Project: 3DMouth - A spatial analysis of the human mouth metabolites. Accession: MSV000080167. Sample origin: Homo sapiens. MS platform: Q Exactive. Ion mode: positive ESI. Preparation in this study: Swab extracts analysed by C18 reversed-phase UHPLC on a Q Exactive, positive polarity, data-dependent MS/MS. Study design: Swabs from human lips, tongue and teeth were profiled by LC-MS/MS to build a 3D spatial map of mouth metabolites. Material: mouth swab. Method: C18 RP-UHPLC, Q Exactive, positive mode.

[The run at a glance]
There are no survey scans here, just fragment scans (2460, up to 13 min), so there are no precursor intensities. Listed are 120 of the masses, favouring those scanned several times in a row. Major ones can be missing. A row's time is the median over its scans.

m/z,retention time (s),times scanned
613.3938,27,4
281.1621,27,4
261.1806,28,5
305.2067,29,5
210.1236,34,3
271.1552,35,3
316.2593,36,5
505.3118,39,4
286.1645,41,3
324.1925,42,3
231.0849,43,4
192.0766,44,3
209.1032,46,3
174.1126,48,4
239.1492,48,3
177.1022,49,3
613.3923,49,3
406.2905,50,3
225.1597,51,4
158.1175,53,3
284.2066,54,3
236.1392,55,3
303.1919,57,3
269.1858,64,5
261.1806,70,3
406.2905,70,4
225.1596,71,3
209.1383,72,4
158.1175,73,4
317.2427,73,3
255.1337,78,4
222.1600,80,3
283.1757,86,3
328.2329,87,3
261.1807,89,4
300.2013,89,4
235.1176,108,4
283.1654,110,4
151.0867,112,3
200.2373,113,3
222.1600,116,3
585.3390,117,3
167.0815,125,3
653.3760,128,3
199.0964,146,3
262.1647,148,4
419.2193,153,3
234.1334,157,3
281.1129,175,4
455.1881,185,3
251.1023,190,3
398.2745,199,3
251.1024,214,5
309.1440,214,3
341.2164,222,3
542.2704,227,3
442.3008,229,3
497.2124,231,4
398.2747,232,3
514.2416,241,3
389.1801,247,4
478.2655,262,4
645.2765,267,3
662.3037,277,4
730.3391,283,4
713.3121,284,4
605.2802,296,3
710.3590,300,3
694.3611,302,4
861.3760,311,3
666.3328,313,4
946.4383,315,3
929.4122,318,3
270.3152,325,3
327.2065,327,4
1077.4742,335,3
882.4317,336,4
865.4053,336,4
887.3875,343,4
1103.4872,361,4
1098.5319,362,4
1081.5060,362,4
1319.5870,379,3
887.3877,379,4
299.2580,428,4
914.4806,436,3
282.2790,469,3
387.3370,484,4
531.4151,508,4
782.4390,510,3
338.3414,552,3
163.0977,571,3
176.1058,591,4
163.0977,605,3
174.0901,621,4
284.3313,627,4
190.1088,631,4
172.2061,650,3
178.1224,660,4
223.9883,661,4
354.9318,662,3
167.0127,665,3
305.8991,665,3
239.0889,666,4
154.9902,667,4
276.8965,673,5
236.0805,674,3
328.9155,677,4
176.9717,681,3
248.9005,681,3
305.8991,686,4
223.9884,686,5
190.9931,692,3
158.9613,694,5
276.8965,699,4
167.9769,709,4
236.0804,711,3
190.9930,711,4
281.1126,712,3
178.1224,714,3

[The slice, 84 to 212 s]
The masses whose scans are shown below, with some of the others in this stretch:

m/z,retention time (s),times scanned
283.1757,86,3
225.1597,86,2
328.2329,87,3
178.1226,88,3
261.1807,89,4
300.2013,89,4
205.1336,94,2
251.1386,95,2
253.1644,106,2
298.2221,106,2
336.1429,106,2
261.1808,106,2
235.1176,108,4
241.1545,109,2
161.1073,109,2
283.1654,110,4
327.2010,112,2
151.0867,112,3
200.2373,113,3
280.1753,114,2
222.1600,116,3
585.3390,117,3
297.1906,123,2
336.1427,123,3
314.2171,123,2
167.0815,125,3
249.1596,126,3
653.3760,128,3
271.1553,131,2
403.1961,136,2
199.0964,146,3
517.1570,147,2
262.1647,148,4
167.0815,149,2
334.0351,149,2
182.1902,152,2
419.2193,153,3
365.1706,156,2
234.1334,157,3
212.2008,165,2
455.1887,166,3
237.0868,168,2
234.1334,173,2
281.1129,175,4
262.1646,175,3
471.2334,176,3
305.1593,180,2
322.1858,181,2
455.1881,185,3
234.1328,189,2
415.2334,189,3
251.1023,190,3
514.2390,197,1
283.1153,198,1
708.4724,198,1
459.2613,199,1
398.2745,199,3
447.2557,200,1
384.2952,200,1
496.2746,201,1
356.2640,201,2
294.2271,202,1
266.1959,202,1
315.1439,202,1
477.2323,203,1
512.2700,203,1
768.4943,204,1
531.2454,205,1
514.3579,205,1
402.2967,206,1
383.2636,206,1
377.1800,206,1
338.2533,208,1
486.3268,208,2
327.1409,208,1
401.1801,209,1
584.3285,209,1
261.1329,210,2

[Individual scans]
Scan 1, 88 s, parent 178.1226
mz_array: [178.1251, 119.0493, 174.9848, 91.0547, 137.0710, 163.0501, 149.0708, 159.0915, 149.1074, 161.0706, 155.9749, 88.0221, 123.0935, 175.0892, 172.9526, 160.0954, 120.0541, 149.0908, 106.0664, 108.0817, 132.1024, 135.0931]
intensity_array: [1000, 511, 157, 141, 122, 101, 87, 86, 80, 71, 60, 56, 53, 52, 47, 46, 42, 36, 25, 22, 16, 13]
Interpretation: Losses from the precursor: C3H9N to 119.0493. By mass alone: 149.1074 C9H13N2+, 91.0547 C7H7+. No formula scored well. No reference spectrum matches.

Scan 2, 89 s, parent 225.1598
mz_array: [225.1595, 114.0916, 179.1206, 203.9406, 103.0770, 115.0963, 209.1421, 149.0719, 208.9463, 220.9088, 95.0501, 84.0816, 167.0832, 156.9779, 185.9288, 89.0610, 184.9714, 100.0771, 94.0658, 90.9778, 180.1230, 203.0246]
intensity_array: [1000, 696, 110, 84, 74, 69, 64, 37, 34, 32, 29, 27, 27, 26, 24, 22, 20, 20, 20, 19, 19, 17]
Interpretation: Ion formula probably C12H21N2O2+. (p = 0.75).
Peaks:
95.0501: C6H7O+
114.0916: C6H12NO+
225.1595: C12H21N2O2+ (precursor)

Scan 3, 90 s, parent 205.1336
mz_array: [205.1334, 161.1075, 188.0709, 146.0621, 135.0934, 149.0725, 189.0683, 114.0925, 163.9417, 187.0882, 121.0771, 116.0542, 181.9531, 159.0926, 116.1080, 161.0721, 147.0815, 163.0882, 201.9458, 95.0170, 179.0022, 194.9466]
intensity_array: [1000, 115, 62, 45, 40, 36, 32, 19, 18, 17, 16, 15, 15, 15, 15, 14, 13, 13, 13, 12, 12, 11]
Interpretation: Ion formula C12H17N2O+; adduct and structure open. This scan alone may not settle the call.

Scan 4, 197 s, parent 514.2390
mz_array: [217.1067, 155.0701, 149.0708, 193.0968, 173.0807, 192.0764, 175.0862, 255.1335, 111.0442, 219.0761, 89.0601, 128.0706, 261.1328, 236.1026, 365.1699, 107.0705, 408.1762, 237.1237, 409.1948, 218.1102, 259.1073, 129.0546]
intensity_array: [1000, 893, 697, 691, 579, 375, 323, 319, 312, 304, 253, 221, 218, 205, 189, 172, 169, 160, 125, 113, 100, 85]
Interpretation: Ion C23H36N3O10+, likely [M+H]+ of C23H35N3O10; structure open. (p = 0.90).
Peaks:
89.0601: C4H9O2+
107.0705: C4H11O3+
111.0442: C6H7O2+
128.0706: C6H10NO2+
129.0546: C6H9O3+
149.0708: C8H9N2O+
173.0807: C8H13O4+
175.0862: C10H11N2O+
192.0764: C9H10N3O2+
193.0968: C10H13N2O2+
217.1067: C10H17O5+
219.0761: C11H11N2O3+
236.1026: C11H14N3O3+
237.1237: C12H17N2O3+
255.1335: C12H19N2O4+
259.1073: C14H15N2O3+
365.1699: C18H25N2O6+
408.1762: C19H26N3O7+

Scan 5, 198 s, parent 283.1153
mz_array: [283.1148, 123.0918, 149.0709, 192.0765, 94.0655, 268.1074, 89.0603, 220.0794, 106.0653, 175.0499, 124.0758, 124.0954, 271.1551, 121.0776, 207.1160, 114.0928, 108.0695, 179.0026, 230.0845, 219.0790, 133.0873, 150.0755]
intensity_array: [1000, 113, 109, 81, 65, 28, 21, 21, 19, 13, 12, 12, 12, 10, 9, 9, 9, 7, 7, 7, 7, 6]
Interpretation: By mass alone: 123.0918 C7H11N2+, 106.0653 C7H8N+, 94.0655 C6H8N+, 89.0603 C4H9O2+. Ranked ion formulas (unconfirmed): C10H15N6O4+, score 0.11. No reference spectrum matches.

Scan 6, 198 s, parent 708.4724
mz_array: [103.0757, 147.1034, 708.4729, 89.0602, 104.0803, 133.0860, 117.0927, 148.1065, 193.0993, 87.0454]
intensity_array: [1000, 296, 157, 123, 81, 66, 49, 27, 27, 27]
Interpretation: Ion formula probably C32H70NO15+. (p = 0.64).
Possible structures for C32H66O15 [M+NH4]+ (probability):
COCCOCCOCCOCCOCCOCCOCCOCCOCCOCCOCCOCCOCCOCCOC(C)C (in silico) 0.05
COCCOCCOCCOCCOCC(C)(COCCOCCOCCOCCOC)COCCOCCOCCOCCOC 0.04
CCCOCCOCCOCCOCCOCCOCCOCCOCCOCCOCCOCCOCCOCCOCCOC (in silico) 0.04
none of these 0.87
Peaks:
89.0602: C4H9O2+
103.0757: C5H11O2+
133.0860: C6H13O3+
708.4729: C32H70NO15+ (precursor)

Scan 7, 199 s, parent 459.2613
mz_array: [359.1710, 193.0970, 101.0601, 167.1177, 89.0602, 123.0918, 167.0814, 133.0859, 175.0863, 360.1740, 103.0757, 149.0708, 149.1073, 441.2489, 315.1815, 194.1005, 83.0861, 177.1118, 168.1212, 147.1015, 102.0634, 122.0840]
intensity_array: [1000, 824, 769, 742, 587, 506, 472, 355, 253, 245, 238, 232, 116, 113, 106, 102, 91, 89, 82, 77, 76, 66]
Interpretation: By mass alone: 149.1073 C9H13N2+, 123.0918 C7H11N2+, 89.0602 C4H9O2+, 83.0861 C6H11+. Ranked ion formulas (unconfirmed): C24H35N4O5+, score 0.17. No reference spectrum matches.

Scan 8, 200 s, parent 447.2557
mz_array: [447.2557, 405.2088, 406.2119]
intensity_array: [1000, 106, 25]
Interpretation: Ion C20H40NaO9+, likely [M+Na]+ of C20H40O9; structure open. This ion alone may not settle the call. (p = 0.87).
Peaks:
405.2088: C17H34NaO9+ loss of C3H6
447.2557: C20H40NaO9+ (precursor)

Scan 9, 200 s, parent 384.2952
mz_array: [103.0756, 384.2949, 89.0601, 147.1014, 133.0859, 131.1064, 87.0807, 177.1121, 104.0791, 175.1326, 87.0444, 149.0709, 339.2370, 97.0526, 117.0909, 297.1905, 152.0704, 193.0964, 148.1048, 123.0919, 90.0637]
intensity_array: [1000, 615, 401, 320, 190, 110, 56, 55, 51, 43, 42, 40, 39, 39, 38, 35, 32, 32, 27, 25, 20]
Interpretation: Ion C18H42NO7+, likely [M+NH4]+ of C18H38O7; structure open. (p = 0.88). Class: Organooxygen compounds.
Possible structures for C18H38O7 [M+NH4]+ (probability):
CCCCCOCCOCCOCCOCCOCCOCCOC 0.18
CCC(C)COCCOCCOCCOCCOCCOCCOC 0.14
CC(C)OCCOCCOCCOCCOCCOCCOC(C)C 0.06
COCCOCCOCCOCCOCCOCCOCCC(C)C 0.05
none of these 0.57
Peaks:
87.0444: C4H7O2+
87.0807: C5H11O+
89.0601: C4H9O2+
103.0756: C5H11O2+
131.1064: C7H15O2+
133.0859: C6H13O3+
147.1014: C7H15O3+
175.1326: C9H19O3+
177.1121: C8H17O4+
384.2949: C18H42NO7+ (precursor)

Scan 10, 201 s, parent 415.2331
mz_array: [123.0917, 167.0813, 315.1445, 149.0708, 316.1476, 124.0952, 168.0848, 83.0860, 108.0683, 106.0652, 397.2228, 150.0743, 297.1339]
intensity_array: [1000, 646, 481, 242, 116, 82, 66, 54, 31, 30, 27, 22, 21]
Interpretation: Ion formula probably C22H31N4O4+. (p = 0.78).
Peaks:
83.0860: C6H11+
123.0917: C7H11N2+
149.0708: C8H9N2O+
167.0813: C8H11N2O2+
315.1445: C16H19N4O3+

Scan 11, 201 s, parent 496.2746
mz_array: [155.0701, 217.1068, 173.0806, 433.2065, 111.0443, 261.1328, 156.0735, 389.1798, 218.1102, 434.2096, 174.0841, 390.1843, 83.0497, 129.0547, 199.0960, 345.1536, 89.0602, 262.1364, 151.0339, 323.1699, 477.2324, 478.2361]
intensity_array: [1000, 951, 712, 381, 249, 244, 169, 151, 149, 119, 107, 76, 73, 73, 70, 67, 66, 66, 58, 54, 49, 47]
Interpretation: Ion C22H42NO11+, likely [M+NH4]+ of C22H38O11; structure open. (p = 0.83).
Peaks:
83.0497: C5H7O+
89.0602: C4H9O2+
111.0443: C6H7O2+
129.0547: C6H9O3+
173.0806: C8H13O4+
199.0960: C10H15O4+
217.1068: C10H17O5+
261.1328: C12H21O6+
323.1699: C14H27O8+
433.2065: C20H33O10+

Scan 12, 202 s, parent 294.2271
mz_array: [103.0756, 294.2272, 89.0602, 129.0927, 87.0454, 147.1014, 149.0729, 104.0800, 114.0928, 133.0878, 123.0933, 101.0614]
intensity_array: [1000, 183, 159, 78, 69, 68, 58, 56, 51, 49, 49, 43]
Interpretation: Ion formula probably C14H32NO5+. (p = 0.77).
Peaks:
87.0454: C4H7O2+
89.0602: C4H9O2+
103.0756: C5H11O2+
147.1014: C7H15O3+
294.2272: C14H32NO5+ (precursor)

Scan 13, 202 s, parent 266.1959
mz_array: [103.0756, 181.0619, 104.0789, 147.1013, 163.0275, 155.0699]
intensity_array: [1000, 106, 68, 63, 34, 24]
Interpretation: Ranked ion formulas (unconfirmed): C12H28NO5+, score 0.44. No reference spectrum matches.

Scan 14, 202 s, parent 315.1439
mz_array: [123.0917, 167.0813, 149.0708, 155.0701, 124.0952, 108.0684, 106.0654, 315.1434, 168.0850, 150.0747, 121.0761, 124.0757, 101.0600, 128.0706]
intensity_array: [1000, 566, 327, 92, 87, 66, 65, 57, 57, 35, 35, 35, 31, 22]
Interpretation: By mass alone: 123.0917 C7H11N2+, 106.0654 C7H8N+. Ranked ion formulas (unconfirmed): C16H19N4O3+, score 0.14. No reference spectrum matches.

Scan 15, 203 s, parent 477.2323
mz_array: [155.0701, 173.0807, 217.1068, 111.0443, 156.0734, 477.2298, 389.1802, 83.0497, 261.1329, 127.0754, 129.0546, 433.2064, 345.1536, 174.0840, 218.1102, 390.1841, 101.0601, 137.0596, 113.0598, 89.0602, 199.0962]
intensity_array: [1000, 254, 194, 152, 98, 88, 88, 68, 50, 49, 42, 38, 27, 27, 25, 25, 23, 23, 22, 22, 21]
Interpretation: Ion C22H37O11+, likely [M+H]+ of C22H36O11; structure open. (p = 0.79).
Possible structures for C22H36O11 [M+H]+ (probability):
O=C1CCCCC(=O)OCCOCCOC(=O)CCCCC(=O)OCCOCCOCCO1 (in silico) 0.20
none of these 0.80
Peaks:
83.0497: C5H7O+
111.0443: C6H7O2+
127.0754: C7H11O2+
129.0546: C6H9O3+
173.0807: C8H13O4+
217.1068: C10H17O5+
261.1329: C12H21O6+
389.1802: C18H29O9+ loss of C4H8O2
477.2298: C22H37O11+ (precursor)

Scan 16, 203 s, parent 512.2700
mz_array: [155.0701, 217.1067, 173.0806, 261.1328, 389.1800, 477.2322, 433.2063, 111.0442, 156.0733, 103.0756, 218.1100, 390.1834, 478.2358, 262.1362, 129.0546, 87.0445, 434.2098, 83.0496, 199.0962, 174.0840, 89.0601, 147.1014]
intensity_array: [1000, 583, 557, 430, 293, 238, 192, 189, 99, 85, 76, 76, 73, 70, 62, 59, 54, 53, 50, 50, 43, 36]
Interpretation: Ion formula probably C22H42NO12+. (p = 0.55).
Possible structures for C22H38O12 [M+NH4]+ (probability):
O=C(CCCCC(=O)OCCOC(=O)CCCCC(=O)OCCOCCO)OCCOCCO (in silico) 0.15
none of these 0.85
Peaks:
83.0496: C5H7O+
87.0445: C4H7O2+
89.0601: C4H9O2+
103.0756: C5H11O2+
111.0442: C6H7O2+
129.0546: C6H9O3+
173.0806: C8H13O4+
199.0962: C10H15O4+
217.1067: C10H17O5+
261.1328: C12H21O6+
433.2063: C20H33O10+
477.2322: C22H37O11+ loss of H2O + NH3

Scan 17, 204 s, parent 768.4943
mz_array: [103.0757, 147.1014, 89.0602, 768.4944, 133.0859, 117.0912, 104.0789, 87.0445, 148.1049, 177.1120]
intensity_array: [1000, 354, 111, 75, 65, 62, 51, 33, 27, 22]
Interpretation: [M+NH4]+ of C34H70O17; best candidate, uncertain: COCCOCCOCCOCCOCCOCCOCCOCCOCCOCCOCCOCCOCCOCCOCCOCCOC. (p = 0.64). Class: Organooxygen compounds.
Possible structures for C34H70O17 [M+NH4]+ (probability):
COCCOCCOCCOCCOCCOCCOCCOCCOCCOCCOCCOCCOCCOCCOCCOCCOC 0.64
none of these 0.36
Peaks:
89.0602: C4H9O2+
103.0757: C5H11O2+
117.0912: C6H13O2+
133.0859: C6H13O3+
147.1014: C7H15O3+
768.4944: C34H74NO17+ (precursor)

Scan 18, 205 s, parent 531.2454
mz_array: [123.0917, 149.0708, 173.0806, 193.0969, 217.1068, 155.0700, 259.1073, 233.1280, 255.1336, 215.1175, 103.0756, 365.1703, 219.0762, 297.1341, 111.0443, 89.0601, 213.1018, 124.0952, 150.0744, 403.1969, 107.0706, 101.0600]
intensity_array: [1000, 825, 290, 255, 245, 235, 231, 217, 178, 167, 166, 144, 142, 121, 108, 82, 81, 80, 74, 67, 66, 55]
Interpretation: By mass alone: 123.0917 C7H11N2+, 107.0706 C4H11O3+, 89.0601 C4H9O2+. Ranked ion formulas (unconfirmed): C26H35N4O8+, score 0.14. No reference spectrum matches.

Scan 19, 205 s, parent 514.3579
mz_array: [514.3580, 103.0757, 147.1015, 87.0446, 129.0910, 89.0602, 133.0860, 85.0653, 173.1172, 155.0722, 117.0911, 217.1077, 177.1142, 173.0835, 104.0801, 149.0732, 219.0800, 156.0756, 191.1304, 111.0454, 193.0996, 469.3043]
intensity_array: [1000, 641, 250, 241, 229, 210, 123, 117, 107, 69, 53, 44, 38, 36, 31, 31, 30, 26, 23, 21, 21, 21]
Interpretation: By mass alone: 89.0602 C4H9O2+, 87.0446 C4H7O2+. No formula scored well. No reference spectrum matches.

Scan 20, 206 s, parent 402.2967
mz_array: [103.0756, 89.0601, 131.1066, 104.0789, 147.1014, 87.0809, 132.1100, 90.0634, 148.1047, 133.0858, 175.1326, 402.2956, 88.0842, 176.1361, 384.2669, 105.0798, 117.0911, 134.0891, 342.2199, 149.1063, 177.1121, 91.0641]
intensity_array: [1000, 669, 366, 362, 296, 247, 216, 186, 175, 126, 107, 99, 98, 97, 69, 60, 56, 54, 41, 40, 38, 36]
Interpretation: Ion C18H42NO8+, likely [M+NH4]+ of C18H38O8; structure open. (p = 0.92) Class: Organooxygen compounds. The selected precursor is its M+2 isotope peak.

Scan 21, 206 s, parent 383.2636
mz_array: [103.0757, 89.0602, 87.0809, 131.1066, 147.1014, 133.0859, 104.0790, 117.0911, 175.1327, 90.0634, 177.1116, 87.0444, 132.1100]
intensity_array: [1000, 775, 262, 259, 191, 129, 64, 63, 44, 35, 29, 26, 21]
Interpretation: [M+H]+ of C18H38O8; best candidate, uncertain: CCCOCCOCCOCCOCCOCCOCCOCCOC. (p = 0.52). Class: Organooxygen compounds.
Possible structures for C18H38O8 [M+H]+ (probability):
CCCOCCOCCOCCOCCOCCOCCOCCOC 0.52
COCCOCCOCCOCCOCCOCCOCCOC(C)C 0.13
none of these 0.35
Peaks:
87.0809: C5H11O+
89.0602: C4H9O2+
103.0757: C5H11O2+
117.0911: C6H13O2+
131.1066: C7H15O2+
133.0859: C6H13O3+
147.1014: C7H15O3+
175.1327: C9H19O3+

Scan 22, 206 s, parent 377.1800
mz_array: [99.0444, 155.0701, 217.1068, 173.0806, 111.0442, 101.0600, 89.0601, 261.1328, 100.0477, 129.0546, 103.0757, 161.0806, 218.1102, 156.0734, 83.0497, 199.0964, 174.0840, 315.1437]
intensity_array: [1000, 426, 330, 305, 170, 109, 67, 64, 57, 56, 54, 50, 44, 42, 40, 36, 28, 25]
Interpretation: Ranked ion formulas (unconfirmed): C17H29O9+, score 0.79. Top candidate: [M+H]+ of C17H28O9. Under C17H29O9+: fragment formulas: 261.1328 C12H21O6+, 217.1068 C10H17O5+, 173.0806 C8H13O4+, 161.0806 C7H13O4+, 129.0546 C6H9O3+, 111.0442 C6H7O2+, 103.0757 C5H11O2+, 101.0600 C5H9O2+, 99.0444 C5H7O2+, 89.0601 C4H9O2+, 83.0497 C5H7O+. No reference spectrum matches.

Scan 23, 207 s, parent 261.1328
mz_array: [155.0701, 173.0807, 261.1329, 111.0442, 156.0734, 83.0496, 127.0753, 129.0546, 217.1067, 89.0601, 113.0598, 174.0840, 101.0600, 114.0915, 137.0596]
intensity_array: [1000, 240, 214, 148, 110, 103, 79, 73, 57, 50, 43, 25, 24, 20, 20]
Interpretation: Likely magnesium adduct ion: MgC12H19N3O2+. (p = 0.65)

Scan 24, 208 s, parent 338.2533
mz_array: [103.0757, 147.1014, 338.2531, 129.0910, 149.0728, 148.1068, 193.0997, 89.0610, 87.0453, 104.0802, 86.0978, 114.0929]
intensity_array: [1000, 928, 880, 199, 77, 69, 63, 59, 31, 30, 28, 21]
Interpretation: Ion formula probably C16H36NO6+. (p = 0.57).
Peaks:
89.0610: C4H9O2+
103.0757: C5H11O2+
129.0910: C7H13O2+
147.1014: C7H15O3+
338.2531: C16H36NO6+ (precursor)

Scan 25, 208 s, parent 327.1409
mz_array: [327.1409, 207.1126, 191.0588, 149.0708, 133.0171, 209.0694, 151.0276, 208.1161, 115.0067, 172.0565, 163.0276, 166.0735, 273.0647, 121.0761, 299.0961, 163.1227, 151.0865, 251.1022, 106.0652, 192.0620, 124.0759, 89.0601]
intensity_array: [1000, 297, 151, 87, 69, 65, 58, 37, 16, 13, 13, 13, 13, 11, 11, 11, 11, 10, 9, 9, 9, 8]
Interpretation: Ion formula C14H24NaO7+; adduct and structure open. This ion alone may not settle the call.

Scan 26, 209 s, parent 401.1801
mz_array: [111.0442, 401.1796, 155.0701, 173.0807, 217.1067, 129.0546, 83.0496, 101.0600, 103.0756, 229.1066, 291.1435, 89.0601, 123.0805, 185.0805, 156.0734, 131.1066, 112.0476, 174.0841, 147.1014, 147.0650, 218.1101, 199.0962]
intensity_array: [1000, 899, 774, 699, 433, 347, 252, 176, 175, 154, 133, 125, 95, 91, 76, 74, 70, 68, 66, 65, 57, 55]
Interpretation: Likely magnesium adduct ion: MgC13H33N2O8S+. (p = 0.63)

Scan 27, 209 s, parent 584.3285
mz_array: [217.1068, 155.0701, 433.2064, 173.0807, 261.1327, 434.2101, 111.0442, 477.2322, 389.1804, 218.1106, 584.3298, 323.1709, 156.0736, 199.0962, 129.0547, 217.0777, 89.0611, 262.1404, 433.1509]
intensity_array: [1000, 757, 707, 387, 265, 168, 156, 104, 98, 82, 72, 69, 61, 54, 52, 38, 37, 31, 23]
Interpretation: Ion C26H50NO13+, likely [M+NH4]+ of C26H46O13; structure open. (p = 0.71).
Possible structures for C26H46O13 [M+NH4]+ (probability):
CCOCCOCCOC(=O)CCCCC(=O)OCCOCCOC(=O)CCCCC(=O)OCCOCCO (in silico) 0.12
none of these 0.88
Peaks:
111.0442: C6H7O2+
129.0547: C6H9O3+
173.0807: C8H13O4+
199.0962: C10H15O4+
217.1068: C10H17O5+
261.1327: C12H21O6+
323.1709: C14H27O8+
584.3298: C26H50NO13+ (precursor)

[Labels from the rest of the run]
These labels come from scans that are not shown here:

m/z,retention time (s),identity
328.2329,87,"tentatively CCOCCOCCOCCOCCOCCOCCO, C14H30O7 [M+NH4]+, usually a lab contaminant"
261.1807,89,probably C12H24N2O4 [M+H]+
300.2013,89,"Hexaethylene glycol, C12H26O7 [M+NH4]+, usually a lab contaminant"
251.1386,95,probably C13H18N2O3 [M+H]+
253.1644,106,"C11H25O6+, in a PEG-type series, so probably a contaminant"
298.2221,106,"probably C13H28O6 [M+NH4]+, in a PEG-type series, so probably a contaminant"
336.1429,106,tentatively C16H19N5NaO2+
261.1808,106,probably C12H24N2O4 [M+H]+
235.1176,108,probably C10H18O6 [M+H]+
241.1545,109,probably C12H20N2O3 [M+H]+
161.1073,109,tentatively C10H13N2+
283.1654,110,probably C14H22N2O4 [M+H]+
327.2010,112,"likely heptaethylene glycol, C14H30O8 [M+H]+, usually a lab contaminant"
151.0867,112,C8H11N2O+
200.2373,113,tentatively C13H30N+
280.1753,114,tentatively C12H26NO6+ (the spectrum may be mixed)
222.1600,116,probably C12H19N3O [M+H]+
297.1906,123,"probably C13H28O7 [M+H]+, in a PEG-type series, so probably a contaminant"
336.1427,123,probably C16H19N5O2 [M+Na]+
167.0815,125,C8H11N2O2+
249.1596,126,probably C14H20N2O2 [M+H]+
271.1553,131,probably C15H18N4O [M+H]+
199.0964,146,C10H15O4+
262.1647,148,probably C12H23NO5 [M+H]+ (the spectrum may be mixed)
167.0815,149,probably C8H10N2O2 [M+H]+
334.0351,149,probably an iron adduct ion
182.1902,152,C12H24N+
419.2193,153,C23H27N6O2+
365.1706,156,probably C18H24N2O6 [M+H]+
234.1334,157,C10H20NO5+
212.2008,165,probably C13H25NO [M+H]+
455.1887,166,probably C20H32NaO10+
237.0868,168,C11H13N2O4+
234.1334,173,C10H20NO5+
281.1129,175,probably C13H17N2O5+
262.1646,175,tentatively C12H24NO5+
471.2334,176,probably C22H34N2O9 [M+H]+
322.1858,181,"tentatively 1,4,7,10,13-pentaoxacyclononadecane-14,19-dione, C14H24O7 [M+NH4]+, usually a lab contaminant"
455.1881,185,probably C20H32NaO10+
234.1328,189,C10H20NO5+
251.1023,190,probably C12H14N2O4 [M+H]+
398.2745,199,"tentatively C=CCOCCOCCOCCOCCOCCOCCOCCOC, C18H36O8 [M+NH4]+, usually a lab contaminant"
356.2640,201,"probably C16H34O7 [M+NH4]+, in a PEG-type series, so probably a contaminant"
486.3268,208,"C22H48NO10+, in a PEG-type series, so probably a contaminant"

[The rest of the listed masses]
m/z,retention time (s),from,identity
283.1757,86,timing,"probably [M+H]+ of the molecule that gives 300.2013 (Hexaethylene glycol), usually a lab contaminant"
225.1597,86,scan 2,tentatively C12H21N2O2+
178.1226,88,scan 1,unlabelled
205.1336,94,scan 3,probably C12H17N2O+
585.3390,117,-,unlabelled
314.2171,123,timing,"probably [M+NH4]+ of the molecule that gives 297.1906 (C13H28O7), in a PEG-type series, so probably a contaminant"
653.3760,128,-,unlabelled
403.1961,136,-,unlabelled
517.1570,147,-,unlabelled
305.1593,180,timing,"probably [M+H]+ of the molecule that gives 322.1858 (C14H24O7), usually a lab contaminant"
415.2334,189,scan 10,tentatively C22H31N4O4+
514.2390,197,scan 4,probably C23H35N3O10 [M+H]+
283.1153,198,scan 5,unlabelled
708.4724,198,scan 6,tentatively C32H70NO15+
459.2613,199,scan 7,unlabelled
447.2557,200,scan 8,probably C20H40O9 [M+Na]+
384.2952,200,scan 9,probably C18H38O7 [M+NH4]+
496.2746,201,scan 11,probably C22H38O11 [M+NH4]+
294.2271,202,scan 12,"tentatively C14H32NO5+, in a PEG-type series, so probably a contaminant"
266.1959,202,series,"likely a PEG-type polymer or detergent, one of a series 44.026 Da apart in neutral mass"
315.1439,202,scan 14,unlabelled
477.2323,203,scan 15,probably C22H36O11 [M+H]+
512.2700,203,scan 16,tentatively C22H42NO12+
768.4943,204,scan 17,"tentatively COCCOCCOCCOCCOCCOCCOCCOCCOCCOCCOCCOCCOCCOCCOCCOCCOC, C34H70O17 [M+NH4]+, usually a lab contaminant"
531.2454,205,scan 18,unlabelled
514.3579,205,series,"likely a PEG-type polymer or detergent, one of a series 44.026 Da apart in neutral mass"
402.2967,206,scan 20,perhaps an isotope peak of C18H42NO8+
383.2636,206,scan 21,"tentatively CCCOCCOCCOCCOCCOCCOCCOCCOC, C18H38O8 [M+H]+, usually a lab contaminant"
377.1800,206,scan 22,unlabelled
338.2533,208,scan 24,"tentatively C16H36NO6+, in a PEG-type series, so probably a contaminant"
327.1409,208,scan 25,probably C14H24NaO7+
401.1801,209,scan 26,probably a magnesium adduct ion
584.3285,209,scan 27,probably C26H46O13 [M+NH4]+
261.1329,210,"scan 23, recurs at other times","probably a magnesium adduct ion (perhaps background, or a peak's tail)"

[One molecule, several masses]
- At 89 s, 2 masses probably come from one molecule, Hexaethylene glycol (C12H26O7), usually a lab contaminant: 300.2013 [M+NH4]+ and 283.1757 [M+H]+.
- At 123 s, 2 masses probably come from one molecule, C13H28O7, in a PEG-type series, so probably a contaminant: 297.1906 [M+H]+ and 314.2171 [M+NH4]+.
- At 181 s, 2 masses probably come from one molecule, tentatively 1,4,7,10,13-pentaoxacyclononadecane-14,19-dione (C14H24O7), usually a lab contaminant: 322.1858 [M+NH4]+ and 305.1593 [M+H]+.